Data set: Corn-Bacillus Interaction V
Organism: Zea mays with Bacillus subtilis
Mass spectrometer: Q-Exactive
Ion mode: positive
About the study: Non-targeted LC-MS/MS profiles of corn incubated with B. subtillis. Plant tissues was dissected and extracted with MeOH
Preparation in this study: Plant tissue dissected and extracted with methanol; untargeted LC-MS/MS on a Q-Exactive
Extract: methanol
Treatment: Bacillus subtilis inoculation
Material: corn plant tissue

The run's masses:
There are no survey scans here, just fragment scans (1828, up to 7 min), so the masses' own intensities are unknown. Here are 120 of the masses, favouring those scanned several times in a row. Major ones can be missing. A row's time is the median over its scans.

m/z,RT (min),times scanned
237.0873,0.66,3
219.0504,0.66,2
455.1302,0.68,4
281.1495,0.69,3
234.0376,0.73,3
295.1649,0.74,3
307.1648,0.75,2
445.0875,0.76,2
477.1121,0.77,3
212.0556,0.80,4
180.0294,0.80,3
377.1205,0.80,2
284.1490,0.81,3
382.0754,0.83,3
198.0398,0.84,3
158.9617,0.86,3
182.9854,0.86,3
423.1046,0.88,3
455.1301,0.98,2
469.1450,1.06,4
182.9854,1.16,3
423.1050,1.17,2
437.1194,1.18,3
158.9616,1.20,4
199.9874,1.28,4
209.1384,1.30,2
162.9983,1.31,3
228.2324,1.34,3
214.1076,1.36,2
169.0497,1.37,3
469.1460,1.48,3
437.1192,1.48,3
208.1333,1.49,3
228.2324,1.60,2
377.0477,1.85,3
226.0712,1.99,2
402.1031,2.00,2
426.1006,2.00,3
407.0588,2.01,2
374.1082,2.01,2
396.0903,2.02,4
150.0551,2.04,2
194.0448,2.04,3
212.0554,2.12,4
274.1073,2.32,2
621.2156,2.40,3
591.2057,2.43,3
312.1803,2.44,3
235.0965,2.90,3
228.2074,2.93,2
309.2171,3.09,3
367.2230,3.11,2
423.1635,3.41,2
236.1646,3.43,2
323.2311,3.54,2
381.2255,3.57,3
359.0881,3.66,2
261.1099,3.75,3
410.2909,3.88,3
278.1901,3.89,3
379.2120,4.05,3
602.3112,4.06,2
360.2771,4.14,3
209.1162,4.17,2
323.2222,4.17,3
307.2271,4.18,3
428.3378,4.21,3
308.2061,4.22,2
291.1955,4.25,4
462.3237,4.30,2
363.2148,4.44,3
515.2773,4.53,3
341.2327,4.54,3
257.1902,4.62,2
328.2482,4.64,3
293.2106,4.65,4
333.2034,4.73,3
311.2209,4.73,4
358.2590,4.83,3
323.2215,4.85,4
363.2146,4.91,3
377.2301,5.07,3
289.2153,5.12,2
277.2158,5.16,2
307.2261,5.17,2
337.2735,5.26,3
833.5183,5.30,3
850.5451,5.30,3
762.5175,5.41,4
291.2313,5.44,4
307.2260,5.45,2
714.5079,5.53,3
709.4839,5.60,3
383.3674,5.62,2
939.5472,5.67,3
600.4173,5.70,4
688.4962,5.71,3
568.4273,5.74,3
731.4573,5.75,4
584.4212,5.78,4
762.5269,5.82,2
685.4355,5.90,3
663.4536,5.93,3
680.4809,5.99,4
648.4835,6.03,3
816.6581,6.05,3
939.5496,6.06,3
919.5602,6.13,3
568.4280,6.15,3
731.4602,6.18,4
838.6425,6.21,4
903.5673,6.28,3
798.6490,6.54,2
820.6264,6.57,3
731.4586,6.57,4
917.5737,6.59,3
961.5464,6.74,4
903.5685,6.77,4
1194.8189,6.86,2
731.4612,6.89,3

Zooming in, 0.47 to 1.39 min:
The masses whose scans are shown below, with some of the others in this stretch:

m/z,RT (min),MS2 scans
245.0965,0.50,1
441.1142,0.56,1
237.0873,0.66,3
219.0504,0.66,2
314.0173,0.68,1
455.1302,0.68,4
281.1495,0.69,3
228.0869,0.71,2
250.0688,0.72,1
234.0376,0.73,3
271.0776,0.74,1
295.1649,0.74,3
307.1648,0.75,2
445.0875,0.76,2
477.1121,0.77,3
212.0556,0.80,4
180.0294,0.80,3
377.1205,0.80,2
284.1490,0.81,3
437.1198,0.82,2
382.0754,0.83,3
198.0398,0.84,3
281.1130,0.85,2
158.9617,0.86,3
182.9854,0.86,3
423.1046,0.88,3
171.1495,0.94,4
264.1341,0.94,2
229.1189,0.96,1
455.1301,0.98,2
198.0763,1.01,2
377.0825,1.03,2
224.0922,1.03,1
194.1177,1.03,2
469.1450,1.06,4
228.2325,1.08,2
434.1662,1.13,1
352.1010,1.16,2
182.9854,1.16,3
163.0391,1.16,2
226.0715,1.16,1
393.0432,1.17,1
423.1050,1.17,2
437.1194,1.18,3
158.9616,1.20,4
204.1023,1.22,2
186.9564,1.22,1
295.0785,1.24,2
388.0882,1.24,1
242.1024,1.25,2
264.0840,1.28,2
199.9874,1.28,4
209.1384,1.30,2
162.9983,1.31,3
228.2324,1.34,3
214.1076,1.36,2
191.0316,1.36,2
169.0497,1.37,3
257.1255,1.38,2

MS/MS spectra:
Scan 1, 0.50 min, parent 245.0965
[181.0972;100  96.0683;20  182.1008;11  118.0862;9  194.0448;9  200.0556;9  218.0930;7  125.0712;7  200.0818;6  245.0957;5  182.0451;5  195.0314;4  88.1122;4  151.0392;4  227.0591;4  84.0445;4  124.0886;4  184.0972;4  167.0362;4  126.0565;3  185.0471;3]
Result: Ion C10H17N2O3S+, likely [M+H]+ of C10H16N2O3S; structure open. This scan alone may not settle the call.
Peaks: 84.0445 C4H6NO+; 88.1122 C5H14N+; 118.0862 C5H12NO2+; 125.0712 C6H9N2O+; 151.0392 C8H7O3+; 181.0972 C9H13N2O2+; 245.0957 precursor
Chance of each structure for C10H16N2O3S [M+H]+: 0.44 Cyclo(L-Pro-OMet), C[S+]([O-])CCC1NC(=O)C2CCCN2C1=O; 0.56 something else

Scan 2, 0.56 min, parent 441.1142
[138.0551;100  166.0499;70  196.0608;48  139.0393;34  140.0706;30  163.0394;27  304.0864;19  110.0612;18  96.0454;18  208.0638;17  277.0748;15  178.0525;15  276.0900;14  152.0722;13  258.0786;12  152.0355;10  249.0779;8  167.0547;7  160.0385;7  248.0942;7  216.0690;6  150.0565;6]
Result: Fragments with one fitting formula: 139.0393 C7H7O3+, 96.0454 C5H6NO+. Formula: undetermined. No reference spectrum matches.

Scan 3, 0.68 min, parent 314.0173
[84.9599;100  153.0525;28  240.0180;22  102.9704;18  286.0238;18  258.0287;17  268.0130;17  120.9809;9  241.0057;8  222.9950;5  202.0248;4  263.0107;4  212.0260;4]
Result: Mass differences fit CO to 286.0238, CH2O2 to 268.0130, C2H2O3 to 240.0180. Formula: undetermined. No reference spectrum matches.

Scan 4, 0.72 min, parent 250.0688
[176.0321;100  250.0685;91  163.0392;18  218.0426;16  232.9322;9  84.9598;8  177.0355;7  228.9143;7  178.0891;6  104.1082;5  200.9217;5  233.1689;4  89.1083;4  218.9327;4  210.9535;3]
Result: Ion C10H13NNaO5+, likely [M+Na]+ of C10H13NO5; structure open.
Peaks: 163.0392 C9H7O3+; 176.0321 C7H7NNaO3+; 218.0426 C9H9NNaO4+; 250.0685 precursor

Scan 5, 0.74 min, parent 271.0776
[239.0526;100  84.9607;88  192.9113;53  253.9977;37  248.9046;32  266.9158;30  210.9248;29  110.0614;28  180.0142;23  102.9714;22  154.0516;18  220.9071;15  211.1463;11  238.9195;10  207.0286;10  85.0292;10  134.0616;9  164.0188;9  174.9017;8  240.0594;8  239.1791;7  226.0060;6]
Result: Mass differences fit CH4O to 239.0526, C3H9NO2 to 180.0142. Formula: undetermined. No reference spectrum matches.

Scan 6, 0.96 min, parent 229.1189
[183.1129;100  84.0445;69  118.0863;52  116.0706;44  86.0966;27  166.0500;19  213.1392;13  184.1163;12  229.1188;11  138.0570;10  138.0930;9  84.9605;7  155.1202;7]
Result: C10H16N2O4, [M+H]+: Pyroglutamylvaline or an isomer (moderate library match). CC(C)C(NC(=O)C1CCC(=O)N1)C(=O)O.
Peaks: 84.0445 C4H6NO+; 86.0966 C5H12N+; 116.0706 C5H10NO2+; 118.0863 C5H12NO2+; 183.1129 C9H15N2O2+; 229.1188 precursor

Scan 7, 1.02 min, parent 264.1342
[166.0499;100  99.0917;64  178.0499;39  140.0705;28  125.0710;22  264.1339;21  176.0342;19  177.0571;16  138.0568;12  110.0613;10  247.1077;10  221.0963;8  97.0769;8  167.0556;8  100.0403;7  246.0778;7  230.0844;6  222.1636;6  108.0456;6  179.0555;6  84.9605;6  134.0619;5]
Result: Ion C13H18N3O3+, likely [M+H]+ of C13H17N3O3; structure open.
Peaks: 97.0769 C5H9N2+; 99.0917 C5H11N2+; 100.0403 C4H6NO2+; 125.0710 C6H9N2O+; 140.0705 C7H10NO2+; 166.0499 C8H8NO3+; 176.0342 C9H6NO3+; 177.0571 C13H7N+•; 178.0499 C9H8NO3+; 247.1077 C13H15N2O3+; 264.1339 precursor

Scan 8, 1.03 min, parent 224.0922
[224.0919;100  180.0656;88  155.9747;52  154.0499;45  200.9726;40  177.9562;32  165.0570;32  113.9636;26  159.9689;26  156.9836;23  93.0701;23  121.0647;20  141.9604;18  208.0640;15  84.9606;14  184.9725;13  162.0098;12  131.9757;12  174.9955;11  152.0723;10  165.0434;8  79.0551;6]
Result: Ion formula probably C11H14NO4+. This spectrum alone may not be enough to confirm it.

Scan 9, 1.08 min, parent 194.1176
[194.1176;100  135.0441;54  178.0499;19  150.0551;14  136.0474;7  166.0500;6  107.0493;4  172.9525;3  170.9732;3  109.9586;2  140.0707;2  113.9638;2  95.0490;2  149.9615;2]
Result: Ion C11H16NO2+, likely [M+H]+ of C11H15NO2; structure open.
Peaks: 107.0493 C7H7O+; 135.0441 C8H7O2+; 150.0551 C8H8NO2+; 194.1176 precursor

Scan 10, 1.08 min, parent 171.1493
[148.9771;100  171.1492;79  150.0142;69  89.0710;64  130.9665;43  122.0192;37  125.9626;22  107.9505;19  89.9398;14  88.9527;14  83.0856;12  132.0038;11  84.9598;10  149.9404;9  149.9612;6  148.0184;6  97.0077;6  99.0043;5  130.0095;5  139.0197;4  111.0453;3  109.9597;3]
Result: Ion formula probably C9H19N2O+. This scan alone may not settle the call. Much of the strong signal is not assigned to this ion.

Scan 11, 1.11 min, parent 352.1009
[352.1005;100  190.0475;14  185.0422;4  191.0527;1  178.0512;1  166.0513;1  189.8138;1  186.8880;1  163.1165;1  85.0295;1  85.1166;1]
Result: Ion formula probably C14H19NNaO8+.
Peaks: 185.0422 C6H10NaO5+; 190.0475 C8H9NNaO3+; 352.1005 precursor
Chance of each structure for C14H19NO8 [M+Na]+: 0.10 Lithospermoside, N#CC=C1C=CC(O)C(O)C1OC1OC(CO)C(O)C(O)C1O; 0.90 something else

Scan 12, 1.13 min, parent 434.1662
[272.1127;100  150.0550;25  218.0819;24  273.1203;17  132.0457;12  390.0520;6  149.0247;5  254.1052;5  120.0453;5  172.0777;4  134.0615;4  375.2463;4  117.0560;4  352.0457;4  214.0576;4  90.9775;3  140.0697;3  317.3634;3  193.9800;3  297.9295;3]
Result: Ion C18H28NO11+, likely [M+H]+ of C18H27NO11; structure open.
Peaks: 120.0453 C7H6NO+; 150.0550 C8H8NO2+; 218.0819 C12H12NO3+; 272.1127 C12H18NO6+; 273.1203 C12H19NO6+•
Chance of each structure for C18H27NO11 [M+H]+: 0.11 O=C(O)c1ccccc1NCC(O)C(OC1OC(CO)C(O)C(O)C1O)C(O)CO (in silico); 0.06 O=C(O)c1ccccc1NCC(O)C(O)C(O)COC1OC(CO)C(O)C(O)C1O (in silico); 0.03 O=C(O)c1ccccc1NCC(O)C(O)C(CO)OC1OC(CO)C(O)C(O)C1O (in silico); 0.80 something else

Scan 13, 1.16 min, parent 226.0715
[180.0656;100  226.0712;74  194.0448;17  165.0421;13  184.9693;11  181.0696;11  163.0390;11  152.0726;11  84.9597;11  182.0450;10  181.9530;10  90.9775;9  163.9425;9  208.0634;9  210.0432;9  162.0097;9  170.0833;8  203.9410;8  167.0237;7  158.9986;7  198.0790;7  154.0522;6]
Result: Ion C10H12NO5+, likely [M+H]+ of C10H11NO5; structure open.
Peaks: 163.0390 C9H7O3+; 165.0421 C8H7NO3+•; 180.0656 C9H10NO3+; 182.0450 C8H8NO4+; 194.0448 C9H8NO4+; 226.0712 precursor

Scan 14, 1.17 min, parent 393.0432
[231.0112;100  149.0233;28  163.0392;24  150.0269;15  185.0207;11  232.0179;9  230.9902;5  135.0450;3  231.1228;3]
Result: [M+Na]+ of C15H14O11; best candidate, uncertain: 2-O-Caffeoylhydroxycitric acid, O=C(O)CC(O)(C(=O)O)C(OC(=O)C=Cc1ccc(O)c(O)c1)C(=O)O.
Peaks: 149.0233 C8H5O3+; 163.0392 C9H7O3+; 185.0207 C9H6NaO3+; 231.0112 C6H8NaO8+
Chance of each structure for C15H14O11 [M+Na]+: 0.58 2-O-Caffeoylhydroxycitric acid, O=C(O)CC(O)(C(=O)O)C(OC(=O)C=Cc1ccc(O)c(O)c1)C(=O)O; 0.42 something else

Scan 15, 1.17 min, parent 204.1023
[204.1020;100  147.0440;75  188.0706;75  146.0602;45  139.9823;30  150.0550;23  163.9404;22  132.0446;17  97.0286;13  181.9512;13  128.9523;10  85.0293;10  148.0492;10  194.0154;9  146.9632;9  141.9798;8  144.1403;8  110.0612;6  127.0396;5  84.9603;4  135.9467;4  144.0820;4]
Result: Ion formula probably C12H14NO2+.
Peaks: 85.0293 C4H5O2+; 97.0286 C5H5O2+; 132.0446 C8H6NO+; 146.0602 C9H8NO+; 147.0440 C9H7O2+; 150.0550 C8H8NO2+; 188.0706 C11H10NO2+; 204.1020 precursor
Chance of each structure: 0.26 N-cyclopropyl-3-(4-hydroxyphenyl)prop-2-enamide, O=C(C=Cc1ccc(O)cc1)NC1CC1 as [M+H]+; 0.10 CC(CO)NC(=O)C=Cc1ccc(O)cc1 as [M+H-H2O]+; 0.08 3-(4-hydroxyphenyl)-N-[(2R)-2-hydroxypropyl]prop-2-enamide, CC(O)CNC(=O)C=Cc1ccc(O)cc1 as [M+H-H2O]+; 0.56 something else

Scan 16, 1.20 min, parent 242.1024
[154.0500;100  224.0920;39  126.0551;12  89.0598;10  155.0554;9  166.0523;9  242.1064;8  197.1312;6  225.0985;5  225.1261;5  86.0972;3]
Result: Ion C11H16NO5+, likely [M+H]+ of C11H15NO5; structure open.
Peaks: 89.0598 C4H9O2+; 126.0551 C6H8NO2+; 154.0500 C7H8NO3+; 224.0920 C11H14NO4+

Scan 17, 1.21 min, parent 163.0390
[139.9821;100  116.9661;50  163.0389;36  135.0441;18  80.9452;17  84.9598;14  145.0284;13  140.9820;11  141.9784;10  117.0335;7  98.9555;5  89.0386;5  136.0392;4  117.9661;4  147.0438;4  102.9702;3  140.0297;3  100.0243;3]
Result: Ion formula probably C9H7O3+. Much of the strong signal is not assigned to this ion.

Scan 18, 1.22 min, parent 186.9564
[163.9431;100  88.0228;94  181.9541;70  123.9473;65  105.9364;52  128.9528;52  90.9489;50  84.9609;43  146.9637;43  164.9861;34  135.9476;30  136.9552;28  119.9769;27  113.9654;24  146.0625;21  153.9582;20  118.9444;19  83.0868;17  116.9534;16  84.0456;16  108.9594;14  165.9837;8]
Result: Likely inorganic or metal-containing ion.

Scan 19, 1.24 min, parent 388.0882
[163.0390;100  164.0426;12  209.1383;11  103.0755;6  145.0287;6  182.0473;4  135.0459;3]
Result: Elutes with scan 14, and the two masses fit one molecule, C15H14O11, as [M+Na]+ there and [M+NH4]+ here. That would make the ion C15H18NO11+.
Peaks: 103.0755 C5H11O2+; 145.0287 C9H5O2+; 163.0390 C9H7O3+

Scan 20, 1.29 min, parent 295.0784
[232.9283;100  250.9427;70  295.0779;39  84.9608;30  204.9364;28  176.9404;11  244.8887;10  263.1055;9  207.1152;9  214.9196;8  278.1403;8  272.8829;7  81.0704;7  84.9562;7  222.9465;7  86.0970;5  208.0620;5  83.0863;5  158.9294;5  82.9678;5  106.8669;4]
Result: Ion formula probably C12H16NaO7+. Another ion of the same compound would help confirm this. Much of the strong signal is not assigned to this ion.

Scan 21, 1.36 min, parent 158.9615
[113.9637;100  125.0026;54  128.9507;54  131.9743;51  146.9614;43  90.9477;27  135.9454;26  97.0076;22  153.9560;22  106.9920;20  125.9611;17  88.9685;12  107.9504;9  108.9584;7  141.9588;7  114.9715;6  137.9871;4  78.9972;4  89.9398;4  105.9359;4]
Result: Likely salt cluster ion.

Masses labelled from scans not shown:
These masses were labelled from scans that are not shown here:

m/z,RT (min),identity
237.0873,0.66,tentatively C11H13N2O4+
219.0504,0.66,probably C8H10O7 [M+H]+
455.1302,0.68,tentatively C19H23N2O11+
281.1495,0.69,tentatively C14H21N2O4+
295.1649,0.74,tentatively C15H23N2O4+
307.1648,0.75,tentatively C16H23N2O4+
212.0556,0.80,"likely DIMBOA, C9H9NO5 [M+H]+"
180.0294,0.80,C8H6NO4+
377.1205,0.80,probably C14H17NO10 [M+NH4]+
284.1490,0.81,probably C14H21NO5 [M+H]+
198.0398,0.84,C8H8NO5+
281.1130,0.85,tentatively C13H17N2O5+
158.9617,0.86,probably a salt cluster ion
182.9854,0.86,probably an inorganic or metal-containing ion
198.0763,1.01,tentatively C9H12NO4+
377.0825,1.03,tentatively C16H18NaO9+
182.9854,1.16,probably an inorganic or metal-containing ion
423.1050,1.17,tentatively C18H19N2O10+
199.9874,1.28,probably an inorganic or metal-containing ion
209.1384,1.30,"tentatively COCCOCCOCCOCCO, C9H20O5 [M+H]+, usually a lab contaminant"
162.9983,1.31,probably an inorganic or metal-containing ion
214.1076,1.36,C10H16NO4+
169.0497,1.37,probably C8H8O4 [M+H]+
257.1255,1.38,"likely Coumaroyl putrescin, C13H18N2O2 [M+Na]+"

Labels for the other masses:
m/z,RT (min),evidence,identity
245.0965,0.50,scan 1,probably C10H16N2O3S [M+H]+
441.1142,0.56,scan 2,not assigned
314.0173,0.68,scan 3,not assigned
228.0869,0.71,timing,probably [M+H]+ of the molecule that gives 250.0688 (C10H13NO5)
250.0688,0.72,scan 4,probably C10H13NO5 [M+Na]+
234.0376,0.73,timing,probably [M+Na]+ of the molecule that gives 212.0556 (likely DIMBOA)
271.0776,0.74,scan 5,not assigned
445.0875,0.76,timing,probably [2M+Na]+ of the molecule that gives 212.0556 (likely DIMBOA)
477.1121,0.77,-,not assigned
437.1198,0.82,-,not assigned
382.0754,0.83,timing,probably [M+Na]+ of the molecule that gives 377.1205 (C14H17NO10)
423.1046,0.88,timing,probably [2M+H]+ of the molecule that gives 212.0556 (likely DIMBOA)
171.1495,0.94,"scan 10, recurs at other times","tentatively C9H19N2O+ (the spectrum may be mixed) (perhaps background, or a peak's tail)"
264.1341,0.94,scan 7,probably C13H17N3O3 [M+H]+
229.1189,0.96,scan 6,"tentatively Pyroglutamylvaline or an isomer, C10H16N2O4 [M+H]+"
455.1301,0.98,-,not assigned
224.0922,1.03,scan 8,tentatively C11H14NO4+
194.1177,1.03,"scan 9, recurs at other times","probably C11H15NO2 [M+H]+ (perhaps background, or a peak's tail)"
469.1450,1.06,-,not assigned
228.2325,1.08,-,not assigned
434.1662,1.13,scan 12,probably C18H27NO11 [M+H]+
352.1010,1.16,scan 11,tentatively C14H19NNaO8+
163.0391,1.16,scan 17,tentatively C9H7O3+ (the spectrum may be mixed)
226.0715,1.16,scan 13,probably C10H11NO5 [M+H]+
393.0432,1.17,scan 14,"tentatively 2-O-Caffeoylhydroxycitric acid, C15H14O11 [M+Na]+"
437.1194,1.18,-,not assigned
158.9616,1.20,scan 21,probably a salt cluster ion
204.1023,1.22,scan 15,tentatively C12H14NO2+
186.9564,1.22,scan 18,probably an inorganic or metal-containing ion
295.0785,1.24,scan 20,tentatively C12H16NaO7+ (the spectrum may be mixed)
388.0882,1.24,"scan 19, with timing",probably [M+NH4]+ of the molecule that gives 393.0432 (tentatively 2-O-Caffeoylhydroxycitric acid)
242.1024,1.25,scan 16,probably C11H15NO5 [M+H]+
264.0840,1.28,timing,probably [M+Na]+ of the molecule that gives 242.1024 (C11H15NO5)
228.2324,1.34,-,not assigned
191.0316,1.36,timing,probably [M+Na]+ of the molecule that gives 169.0497 (C8H8O4)

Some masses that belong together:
- At 0.72 min, 2 masses probably come from one molecule, C10H13NO5: 250.0688 [M+Na]+ and 228.0869 [M+H]+.
- At 0.80 min, 4 masses probably come from one molecule, likely DIMBOA (C9H9NO5): 212.0556 [M+H]+, 234.0376 [M+Na]+, 423.1046 [2M+H]+ and 445.0875 [2M+Na]+.
- At 0.80 min, 2 masses probably come from one molecule, C14H17NO10: 377.1205 [M+NH4]+ and 382.0754 [M+Na]+.
- At 1.17 min, 2 masses probably come from one molecule, tentatively 2-O-Caffeoylhydroxycitric acid (C15H14O11): 393.0432 [M+Na]+ and 388.0882 [M+NH4]+.
- At 1.25 min, 2 masses probably come from one molecule, C11H15NO5: 242.1024 [M+H]+ and 264.0840 [M+Na]+.
- At 1.37 min, 2 masses probably come from one molecule, C8H8O4: 169.0497 [M+H]+ and 191.0316 [M+Na]+.